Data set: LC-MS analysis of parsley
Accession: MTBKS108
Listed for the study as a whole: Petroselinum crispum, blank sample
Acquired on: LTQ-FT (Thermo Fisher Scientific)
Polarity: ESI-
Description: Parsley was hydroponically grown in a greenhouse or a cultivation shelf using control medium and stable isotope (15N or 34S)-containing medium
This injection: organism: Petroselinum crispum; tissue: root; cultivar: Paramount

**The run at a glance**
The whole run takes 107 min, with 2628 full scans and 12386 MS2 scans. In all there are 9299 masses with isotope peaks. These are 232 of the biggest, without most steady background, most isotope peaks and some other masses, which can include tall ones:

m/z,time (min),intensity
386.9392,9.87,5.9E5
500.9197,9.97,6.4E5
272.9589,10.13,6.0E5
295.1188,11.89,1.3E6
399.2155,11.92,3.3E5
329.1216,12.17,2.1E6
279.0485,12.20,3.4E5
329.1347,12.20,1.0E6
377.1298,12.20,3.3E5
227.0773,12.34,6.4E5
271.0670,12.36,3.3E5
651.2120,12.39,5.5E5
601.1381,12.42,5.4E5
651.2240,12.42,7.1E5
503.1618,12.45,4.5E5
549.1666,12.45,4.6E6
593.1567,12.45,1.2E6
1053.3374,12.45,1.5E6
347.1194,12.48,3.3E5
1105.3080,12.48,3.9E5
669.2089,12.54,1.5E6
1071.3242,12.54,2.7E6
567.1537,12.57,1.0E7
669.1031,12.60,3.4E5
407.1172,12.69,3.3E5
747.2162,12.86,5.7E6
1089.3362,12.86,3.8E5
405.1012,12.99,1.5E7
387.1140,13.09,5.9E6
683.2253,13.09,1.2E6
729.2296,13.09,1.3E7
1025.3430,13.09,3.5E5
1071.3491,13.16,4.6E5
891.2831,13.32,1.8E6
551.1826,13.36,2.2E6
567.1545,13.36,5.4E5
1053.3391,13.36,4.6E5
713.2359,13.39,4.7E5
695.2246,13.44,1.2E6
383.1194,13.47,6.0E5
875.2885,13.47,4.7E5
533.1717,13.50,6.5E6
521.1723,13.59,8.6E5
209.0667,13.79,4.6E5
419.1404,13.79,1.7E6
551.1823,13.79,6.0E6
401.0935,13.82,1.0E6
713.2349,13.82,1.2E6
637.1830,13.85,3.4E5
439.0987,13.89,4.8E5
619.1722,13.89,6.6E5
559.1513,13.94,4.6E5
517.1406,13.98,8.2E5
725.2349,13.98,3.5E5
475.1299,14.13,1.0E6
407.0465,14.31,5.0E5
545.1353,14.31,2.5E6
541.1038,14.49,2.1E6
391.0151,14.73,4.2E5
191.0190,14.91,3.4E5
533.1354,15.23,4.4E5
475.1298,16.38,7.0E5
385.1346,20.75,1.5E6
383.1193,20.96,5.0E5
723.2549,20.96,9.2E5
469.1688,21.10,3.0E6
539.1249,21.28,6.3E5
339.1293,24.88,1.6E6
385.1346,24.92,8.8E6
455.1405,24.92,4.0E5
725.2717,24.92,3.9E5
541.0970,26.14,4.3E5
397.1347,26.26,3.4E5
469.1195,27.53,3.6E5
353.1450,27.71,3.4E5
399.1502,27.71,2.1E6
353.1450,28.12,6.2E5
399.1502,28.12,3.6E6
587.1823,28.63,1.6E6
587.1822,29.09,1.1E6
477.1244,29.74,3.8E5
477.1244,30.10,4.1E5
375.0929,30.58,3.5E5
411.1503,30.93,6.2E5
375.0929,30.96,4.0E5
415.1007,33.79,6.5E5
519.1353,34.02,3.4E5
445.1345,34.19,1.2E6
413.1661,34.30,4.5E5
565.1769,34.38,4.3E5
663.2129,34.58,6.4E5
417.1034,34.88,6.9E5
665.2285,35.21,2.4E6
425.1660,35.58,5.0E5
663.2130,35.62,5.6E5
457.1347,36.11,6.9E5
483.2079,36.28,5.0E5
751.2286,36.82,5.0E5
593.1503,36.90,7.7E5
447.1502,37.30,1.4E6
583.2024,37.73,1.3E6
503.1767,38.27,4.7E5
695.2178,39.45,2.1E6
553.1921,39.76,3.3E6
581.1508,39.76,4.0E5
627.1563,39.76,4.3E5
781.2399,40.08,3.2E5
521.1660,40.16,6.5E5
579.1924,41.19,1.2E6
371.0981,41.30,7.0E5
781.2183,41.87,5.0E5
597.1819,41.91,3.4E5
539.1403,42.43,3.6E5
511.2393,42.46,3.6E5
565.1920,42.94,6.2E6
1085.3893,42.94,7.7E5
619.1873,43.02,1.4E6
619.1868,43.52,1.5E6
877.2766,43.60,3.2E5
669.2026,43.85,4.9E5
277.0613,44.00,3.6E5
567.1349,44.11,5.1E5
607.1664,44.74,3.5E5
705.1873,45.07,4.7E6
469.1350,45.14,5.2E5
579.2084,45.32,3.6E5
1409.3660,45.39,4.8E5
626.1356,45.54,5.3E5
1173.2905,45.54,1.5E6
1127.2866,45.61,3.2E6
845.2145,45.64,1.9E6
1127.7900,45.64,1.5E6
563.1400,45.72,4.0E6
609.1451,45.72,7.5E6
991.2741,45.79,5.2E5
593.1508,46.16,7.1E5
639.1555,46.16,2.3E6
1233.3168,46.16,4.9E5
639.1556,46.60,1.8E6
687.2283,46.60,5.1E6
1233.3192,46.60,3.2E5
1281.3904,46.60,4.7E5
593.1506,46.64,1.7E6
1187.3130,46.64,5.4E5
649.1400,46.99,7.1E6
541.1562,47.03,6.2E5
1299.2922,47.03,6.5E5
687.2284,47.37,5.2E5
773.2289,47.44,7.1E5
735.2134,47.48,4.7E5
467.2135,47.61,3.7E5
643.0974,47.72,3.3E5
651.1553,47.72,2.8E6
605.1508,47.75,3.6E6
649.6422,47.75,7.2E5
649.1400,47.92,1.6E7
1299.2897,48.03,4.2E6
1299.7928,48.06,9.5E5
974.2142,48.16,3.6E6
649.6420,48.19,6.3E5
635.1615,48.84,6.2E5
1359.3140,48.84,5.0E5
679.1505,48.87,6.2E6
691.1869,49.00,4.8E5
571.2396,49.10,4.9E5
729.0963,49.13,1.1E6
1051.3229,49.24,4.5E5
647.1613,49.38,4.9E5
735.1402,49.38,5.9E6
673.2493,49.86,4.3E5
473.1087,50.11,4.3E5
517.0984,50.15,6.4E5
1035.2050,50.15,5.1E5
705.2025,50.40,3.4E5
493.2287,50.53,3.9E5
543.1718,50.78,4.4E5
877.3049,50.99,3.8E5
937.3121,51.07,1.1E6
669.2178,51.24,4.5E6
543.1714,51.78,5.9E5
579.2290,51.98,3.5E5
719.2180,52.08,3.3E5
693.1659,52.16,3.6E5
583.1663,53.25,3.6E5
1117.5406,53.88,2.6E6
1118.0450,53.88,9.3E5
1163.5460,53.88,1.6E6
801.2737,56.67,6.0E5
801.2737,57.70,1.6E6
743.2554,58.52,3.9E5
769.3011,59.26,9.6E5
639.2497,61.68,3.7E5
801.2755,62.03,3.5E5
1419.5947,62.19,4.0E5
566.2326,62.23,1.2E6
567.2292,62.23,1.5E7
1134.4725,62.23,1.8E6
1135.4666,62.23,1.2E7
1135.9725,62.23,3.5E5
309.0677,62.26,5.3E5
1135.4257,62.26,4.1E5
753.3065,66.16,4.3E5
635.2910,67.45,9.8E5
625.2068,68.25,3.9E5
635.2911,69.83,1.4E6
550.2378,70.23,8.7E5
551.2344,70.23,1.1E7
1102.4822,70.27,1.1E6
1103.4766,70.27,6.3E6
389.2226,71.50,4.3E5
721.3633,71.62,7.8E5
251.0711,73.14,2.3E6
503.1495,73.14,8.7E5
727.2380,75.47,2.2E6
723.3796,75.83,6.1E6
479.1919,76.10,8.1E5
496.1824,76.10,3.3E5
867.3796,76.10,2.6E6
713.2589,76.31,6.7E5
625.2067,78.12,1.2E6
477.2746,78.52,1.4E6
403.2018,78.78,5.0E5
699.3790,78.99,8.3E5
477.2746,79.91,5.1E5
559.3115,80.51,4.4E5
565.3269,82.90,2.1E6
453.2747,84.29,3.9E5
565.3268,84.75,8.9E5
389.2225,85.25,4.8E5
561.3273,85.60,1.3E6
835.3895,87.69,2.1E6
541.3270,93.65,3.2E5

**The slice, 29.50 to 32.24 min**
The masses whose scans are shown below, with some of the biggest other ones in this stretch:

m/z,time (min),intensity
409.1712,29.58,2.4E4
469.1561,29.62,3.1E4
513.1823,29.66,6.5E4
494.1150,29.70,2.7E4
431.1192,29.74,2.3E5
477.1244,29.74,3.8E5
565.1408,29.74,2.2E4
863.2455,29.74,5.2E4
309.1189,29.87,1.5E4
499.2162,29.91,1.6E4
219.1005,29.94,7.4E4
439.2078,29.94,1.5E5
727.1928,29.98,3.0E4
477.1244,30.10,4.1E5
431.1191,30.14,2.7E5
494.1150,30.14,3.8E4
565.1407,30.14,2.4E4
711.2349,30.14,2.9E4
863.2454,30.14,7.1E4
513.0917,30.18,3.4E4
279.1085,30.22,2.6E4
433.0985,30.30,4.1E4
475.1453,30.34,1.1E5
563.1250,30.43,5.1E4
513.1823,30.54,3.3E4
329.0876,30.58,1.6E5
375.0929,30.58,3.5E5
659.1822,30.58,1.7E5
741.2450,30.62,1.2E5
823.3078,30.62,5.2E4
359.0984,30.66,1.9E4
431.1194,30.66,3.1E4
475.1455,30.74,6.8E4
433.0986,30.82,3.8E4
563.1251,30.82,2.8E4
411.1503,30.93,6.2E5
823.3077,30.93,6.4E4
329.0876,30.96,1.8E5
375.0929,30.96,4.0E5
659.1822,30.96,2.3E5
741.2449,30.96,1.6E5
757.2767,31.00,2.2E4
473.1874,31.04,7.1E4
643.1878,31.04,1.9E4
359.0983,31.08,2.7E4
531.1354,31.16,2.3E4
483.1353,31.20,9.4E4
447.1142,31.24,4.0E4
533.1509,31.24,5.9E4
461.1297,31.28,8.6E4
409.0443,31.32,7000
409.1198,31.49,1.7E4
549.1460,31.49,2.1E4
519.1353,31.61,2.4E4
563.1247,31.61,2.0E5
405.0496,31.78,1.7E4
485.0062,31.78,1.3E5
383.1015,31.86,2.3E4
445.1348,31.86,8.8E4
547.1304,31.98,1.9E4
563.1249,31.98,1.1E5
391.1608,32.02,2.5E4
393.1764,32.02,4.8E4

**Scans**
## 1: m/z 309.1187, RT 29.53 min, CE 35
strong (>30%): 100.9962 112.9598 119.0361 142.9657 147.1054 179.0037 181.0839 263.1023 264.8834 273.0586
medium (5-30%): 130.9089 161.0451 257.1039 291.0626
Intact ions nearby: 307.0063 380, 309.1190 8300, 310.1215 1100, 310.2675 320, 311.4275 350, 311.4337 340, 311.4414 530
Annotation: Tentative composition C12H21O9-. Much of the strong signal is not assigned to this ion.

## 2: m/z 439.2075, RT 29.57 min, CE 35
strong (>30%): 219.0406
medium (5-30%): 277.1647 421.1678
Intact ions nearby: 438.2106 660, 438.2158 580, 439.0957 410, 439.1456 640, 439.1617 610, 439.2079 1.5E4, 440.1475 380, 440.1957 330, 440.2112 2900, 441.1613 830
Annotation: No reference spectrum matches. Ranked ion formulas (unconfirmed): C21H31N2O8- 0.16.

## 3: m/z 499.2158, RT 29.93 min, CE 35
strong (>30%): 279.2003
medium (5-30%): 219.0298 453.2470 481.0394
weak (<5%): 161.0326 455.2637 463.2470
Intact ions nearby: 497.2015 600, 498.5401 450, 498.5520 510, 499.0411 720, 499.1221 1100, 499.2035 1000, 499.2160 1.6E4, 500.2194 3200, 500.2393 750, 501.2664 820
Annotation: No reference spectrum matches. Ranked ion formulas (unconfirmed): C22H36N4O5PS- 0.30.

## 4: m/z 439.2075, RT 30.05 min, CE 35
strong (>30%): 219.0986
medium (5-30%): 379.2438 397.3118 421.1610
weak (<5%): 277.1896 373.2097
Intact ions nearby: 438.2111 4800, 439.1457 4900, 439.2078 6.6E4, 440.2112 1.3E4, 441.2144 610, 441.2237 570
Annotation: The ion at 219.0986 would be the monomer if this is a proton-bound dimer. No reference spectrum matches. Ranked ion formulas (unconfirmed): C21H31N2O8- 0.23.

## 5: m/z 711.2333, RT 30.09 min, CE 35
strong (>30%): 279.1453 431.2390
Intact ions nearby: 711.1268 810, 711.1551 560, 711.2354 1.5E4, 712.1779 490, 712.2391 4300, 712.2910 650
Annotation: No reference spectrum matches. Ranked ion formulas (unconfirmed): C42H35N2O9- 0.18.

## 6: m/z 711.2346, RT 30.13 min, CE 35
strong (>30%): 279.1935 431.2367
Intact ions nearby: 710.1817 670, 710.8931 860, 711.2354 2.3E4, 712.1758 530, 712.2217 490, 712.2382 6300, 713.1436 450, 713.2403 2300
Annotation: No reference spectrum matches. Ranked ion formulas (unconfirmed): C23H44N4O19P- 0.54. Assuming C23H44N4O19P-: peaks explained: 431.2367 C15H35N4O10-, 279.1935 C12H27N2O5-.

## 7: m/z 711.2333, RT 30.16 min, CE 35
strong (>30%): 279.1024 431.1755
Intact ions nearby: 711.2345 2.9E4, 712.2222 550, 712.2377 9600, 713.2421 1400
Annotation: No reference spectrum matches. Ranked ion formulas (unconfirmed): C29H43O20- 0.60. Assuming C29H43O20-: assigned product ions: 431.1755 C16H31O13-, 279.1024 C18H15O3-.

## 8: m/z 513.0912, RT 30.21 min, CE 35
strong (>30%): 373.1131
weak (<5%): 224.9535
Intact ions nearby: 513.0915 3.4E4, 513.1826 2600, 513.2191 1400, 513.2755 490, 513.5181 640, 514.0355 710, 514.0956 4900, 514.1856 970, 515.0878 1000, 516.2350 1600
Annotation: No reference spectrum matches. No formula scored well.

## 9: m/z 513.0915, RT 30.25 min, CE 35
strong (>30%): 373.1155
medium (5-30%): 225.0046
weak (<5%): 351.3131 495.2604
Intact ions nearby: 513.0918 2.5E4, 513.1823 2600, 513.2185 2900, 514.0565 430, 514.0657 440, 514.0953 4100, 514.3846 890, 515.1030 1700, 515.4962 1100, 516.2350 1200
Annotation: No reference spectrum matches. Ranked ion formulas (unconfirmed): C18H25O15S- 0.17.

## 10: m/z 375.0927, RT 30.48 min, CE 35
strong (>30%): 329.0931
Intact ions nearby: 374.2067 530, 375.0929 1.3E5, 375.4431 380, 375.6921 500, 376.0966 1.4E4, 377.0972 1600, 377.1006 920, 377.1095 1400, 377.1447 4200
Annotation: Tentative composition C15H19O11-. Much of the strong signal is not assigned to this ion.

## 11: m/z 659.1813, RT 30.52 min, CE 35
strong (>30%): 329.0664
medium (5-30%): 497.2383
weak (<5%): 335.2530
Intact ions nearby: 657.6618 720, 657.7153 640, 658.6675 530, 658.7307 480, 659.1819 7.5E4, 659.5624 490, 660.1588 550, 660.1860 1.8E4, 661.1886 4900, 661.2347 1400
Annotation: Tentative composition C28H35O18-.
Peak formulas, by exact mass: 329.0664 = C17H13O7-

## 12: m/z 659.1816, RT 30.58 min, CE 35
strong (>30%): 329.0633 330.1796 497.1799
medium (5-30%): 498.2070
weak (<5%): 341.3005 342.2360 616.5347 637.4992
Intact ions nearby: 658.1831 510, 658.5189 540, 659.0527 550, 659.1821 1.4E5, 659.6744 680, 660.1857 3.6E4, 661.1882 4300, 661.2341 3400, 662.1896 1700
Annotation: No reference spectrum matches. Ranked ion formulas (unconfirmed): C22H36N4O17P- 0.22.

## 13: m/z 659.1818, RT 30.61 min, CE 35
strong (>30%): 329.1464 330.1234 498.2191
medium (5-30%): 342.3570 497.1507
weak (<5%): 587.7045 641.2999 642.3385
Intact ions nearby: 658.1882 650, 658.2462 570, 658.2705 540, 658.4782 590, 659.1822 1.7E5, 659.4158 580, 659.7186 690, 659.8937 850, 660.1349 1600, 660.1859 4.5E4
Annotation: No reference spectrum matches. Ranked ion formulas (unconfirmed): C22H36N4O17P- 0.33.

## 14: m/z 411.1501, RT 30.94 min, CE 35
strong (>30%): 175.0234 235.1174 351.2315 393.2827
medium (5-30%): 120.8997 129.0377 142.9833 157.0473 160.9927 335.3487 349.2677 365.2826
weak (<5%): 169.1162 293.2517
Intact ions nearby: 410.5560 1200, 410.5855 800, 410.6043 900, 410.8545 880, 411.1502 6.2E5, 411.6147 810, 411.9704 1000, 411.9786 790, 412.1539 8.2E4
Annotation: Tentative composition C16H27O12-. Much of the strong signal is not assigned to this ion.

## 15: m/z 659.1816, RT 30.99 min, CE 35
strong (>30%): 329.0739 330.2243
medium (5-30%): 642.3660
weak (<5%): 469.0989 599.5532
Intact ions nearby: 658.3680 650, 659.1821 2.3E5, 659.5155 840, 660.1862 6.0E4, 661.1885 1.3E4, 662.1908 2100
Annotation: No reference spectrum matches. Ranked ion formulas (unconfirmed): C22H36N4O17P- 0.47.

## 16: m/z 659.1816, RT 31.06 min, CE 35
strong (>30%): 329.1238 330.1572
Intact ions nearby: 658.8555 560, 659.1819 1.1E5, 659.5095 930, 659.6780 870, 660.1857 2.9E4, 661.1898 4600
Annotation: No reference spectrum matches. Ranked ion formulas (unconfirmed): C22H36N4O17P- 0.54. Top candidate: [M-H]- of C22H37N4O17P.

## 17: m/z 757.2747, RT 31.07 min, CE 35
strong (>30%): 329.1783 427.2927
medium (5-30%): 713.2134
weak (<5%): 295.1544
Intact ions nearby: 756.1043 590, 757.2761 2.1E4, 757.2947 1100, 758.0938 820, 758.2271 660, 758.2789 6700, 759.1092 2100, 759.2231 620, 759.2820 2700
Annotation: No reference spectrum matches. No formula scored well.

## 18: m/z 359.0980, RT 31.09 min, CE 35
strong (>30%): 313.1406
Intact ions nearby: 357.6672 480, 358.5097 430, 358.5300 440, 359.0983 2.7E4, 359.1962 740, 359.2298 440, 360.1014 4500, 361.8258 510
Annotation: Tentative composition C15H19O10-. This scan alone may not settle the call. Much of the strong signal is not assigned to this ion.

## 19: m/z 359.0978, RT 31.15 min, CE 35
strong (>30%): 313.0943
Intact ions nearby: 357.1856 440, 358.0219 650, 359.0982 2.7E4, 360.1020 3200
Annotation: Ion formula C15H19O10-; adduct and structure open.
Peak formulas, by exact mass: 313.0943 = C14H17O8- loss of CH2O2

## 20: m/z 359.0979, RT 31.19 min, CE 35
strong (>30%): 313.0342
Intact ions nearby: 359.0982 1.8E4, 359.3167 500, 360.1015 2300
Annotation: Tentative composition C15H19O10-. This scan alone may not settle the call. Much of the strong signal is not assigned to this ion.

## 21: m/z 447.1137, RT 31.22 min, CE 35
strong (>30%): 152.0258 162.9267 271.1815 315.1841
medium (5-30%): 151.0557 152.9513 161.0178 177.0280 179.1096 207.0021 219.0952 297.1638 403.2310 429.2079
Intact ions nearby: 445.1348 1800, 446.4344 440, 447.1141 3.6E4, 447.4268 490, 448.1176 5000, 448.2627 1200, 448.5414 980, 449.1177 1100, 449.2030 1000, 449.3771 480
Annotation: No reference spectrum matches. No formula scored well.

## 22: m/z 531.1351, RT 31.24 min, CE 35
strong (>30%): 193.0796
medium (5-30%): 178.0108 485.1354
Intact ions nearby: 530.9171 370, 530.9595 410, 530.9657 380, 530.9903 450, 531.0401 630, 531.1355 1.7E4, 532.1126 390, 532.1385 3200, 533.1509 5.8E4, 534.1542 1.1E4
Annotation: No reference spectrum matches. Ranked ion formulas (unconfirmed): C26H29O8P2- 0.25.

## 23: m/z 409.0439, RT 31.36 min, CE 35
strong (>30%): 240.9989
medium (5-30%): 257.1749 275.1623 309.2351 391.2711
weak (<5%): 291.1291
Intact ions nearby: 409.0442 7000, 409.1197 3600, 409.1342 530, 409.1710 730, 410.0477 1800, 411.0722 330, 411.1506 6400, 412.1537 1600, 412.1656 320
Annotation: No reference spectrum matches. Ranked ion formulas (unconfirmed): C14H17O12S- 0.09.

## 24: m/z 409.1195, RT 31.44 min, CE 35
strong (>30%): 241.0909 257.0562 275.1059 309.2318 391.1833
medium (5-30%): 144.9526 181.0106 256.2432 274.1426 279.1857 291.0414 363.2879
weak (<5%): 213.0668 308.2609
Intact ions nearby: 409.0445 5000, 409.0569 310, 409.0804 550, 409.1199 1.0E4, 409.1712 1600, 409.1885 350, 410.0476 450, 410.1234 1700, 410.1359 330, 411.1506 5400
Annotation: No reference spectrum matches. Ranked ion formulas (unconfirmed): C20H20F3N2O2S- 0.28.

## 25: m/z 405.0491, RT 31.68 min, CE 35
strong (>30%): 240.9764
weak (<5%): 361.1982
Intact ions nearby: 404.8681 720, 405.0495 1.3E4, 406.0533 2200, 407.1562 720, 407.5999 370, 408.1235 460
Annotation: Likely inorganic or metal-containing ion.

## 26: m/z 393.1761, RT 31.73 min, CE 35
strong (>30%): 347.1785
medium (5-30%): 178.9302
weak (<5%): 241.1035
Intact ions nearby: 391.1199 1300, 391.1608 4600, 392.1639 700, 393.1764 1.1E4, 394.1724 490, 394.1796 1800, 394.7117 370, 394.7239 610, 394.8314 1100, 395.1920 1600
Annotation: Tentative composition C17H29O10-. Much of the strong signal is not assigned to this ion.

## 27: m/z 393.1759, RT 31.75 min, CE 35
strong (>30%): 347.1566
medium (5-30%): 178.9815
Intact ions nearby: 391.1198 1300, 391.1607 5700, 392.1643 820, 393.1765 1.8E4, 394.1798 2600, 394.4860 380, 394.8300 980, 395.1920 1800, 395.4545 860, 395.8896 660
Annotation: Tentative composition C17H29O10-. This scan alone may not settle the call. Much of the strong signal is not assigned to this ion.

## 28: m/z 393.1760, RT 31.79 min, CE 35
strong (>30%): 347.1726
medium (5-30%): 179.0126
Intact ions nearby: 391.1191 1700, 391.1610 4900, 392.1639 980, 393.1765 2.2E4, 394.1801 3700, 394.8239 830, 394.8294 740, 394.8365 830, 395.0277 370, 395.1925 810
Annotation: Tentative composition C17H29O10-.
Peak formulas, by exact mass: 347.1726 = C16H27O8- loss of CH2O2

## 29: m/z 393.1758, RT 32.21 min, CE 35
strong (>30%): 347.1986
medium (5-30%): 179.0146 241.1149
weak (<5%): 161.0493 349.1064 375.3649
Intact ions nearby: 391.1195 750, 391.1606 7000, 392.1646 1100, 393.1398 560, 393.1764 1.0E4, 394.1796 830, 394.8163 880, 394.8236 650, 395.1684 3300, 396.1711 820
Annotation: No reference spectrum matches. Ranked ion formulas (unconfirmed): C13H35N2O5P2S- 0.27.

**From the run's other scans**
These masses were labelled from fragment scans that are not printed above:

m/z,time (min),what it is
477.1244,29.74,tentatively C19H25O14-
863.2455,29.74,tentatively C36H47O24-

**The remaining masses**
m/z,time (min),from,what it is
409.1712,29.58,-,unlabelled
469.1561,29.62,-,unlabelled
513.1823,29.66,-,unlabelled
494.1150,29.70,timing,probably [M+NO3]- of the molecule that gives 477.1244 (tentatively C18H24O12)
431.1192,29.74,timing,probably [M-H]- of the molecule that gives 477.1244 (tentatively C18H24O12)
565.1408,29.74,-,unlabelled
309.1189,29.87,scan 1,tentatively C12H21O9- (the spectrum may be mixed)
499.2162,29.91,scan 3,unlabelled
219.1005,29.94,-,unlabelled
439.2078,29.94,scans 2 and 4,unlabelled
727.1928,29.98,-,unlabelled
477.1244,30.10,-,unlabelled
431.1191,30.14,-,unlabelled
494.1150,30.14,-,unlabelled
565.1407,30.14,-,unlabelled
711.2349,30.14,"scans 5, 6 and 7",unlabelled
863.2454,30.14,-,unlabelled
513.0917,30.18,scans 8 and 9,unlabelled
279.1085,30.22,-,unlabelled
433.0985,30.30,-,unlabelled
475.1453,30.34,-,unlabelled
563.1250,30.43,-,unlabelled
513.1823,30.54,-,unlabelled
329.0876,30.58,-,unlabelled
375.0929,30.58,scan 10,tentatively C15H19O11- (the spectrum may be mixed)
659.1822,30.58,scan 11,tentatively C28H35O18-
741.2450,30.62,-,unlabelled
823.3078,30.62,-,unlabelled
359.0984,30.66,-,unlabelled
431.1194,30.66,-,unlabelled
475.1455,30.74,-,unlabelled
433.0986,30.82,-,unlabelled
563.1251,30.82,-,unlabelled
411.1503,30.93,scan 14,tentatively C16H27O12- (the spectrum may be mixed)
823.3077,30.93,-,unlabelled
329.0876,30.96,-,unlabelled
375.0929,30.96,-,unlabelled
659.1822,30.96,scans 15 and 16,unlabelled
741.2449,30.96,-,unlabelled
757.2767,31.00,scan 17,unlabelled
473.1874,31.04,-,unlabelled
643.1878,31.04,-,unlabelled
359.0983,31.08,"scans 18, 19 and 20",tentatively C15H19O10- (the spectrum may be mixed)
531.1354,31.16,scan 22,unlabelled
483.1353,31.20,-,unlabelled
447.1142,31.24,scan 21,unlabelled
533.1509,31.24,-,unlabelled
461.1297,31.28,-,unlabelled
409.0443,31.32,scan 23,unlabelled
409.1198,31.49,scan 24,unlabelled
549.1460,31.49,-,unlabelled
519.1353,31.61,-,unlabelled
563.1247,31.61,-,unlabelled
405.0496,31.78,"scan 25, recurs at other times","probably an inorganic or metal-containing ion (perhaps background, or a peak's tail)"
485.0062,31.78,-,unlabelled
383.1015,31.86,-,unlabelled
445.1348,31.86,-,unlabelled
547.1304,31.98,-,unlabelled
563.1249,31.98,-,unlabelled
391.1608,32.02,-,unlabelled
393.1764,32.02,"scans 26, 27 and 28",tentatively C17H29O10- (the spectrum may be mixed)

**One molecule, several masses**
- At 29.74 min, 3 masses probably come from one molecule, C18H24O12: 477.1244 [M+HCOO]-, 431.1192 [M-H]- and 494.1150 [M+NO3]-.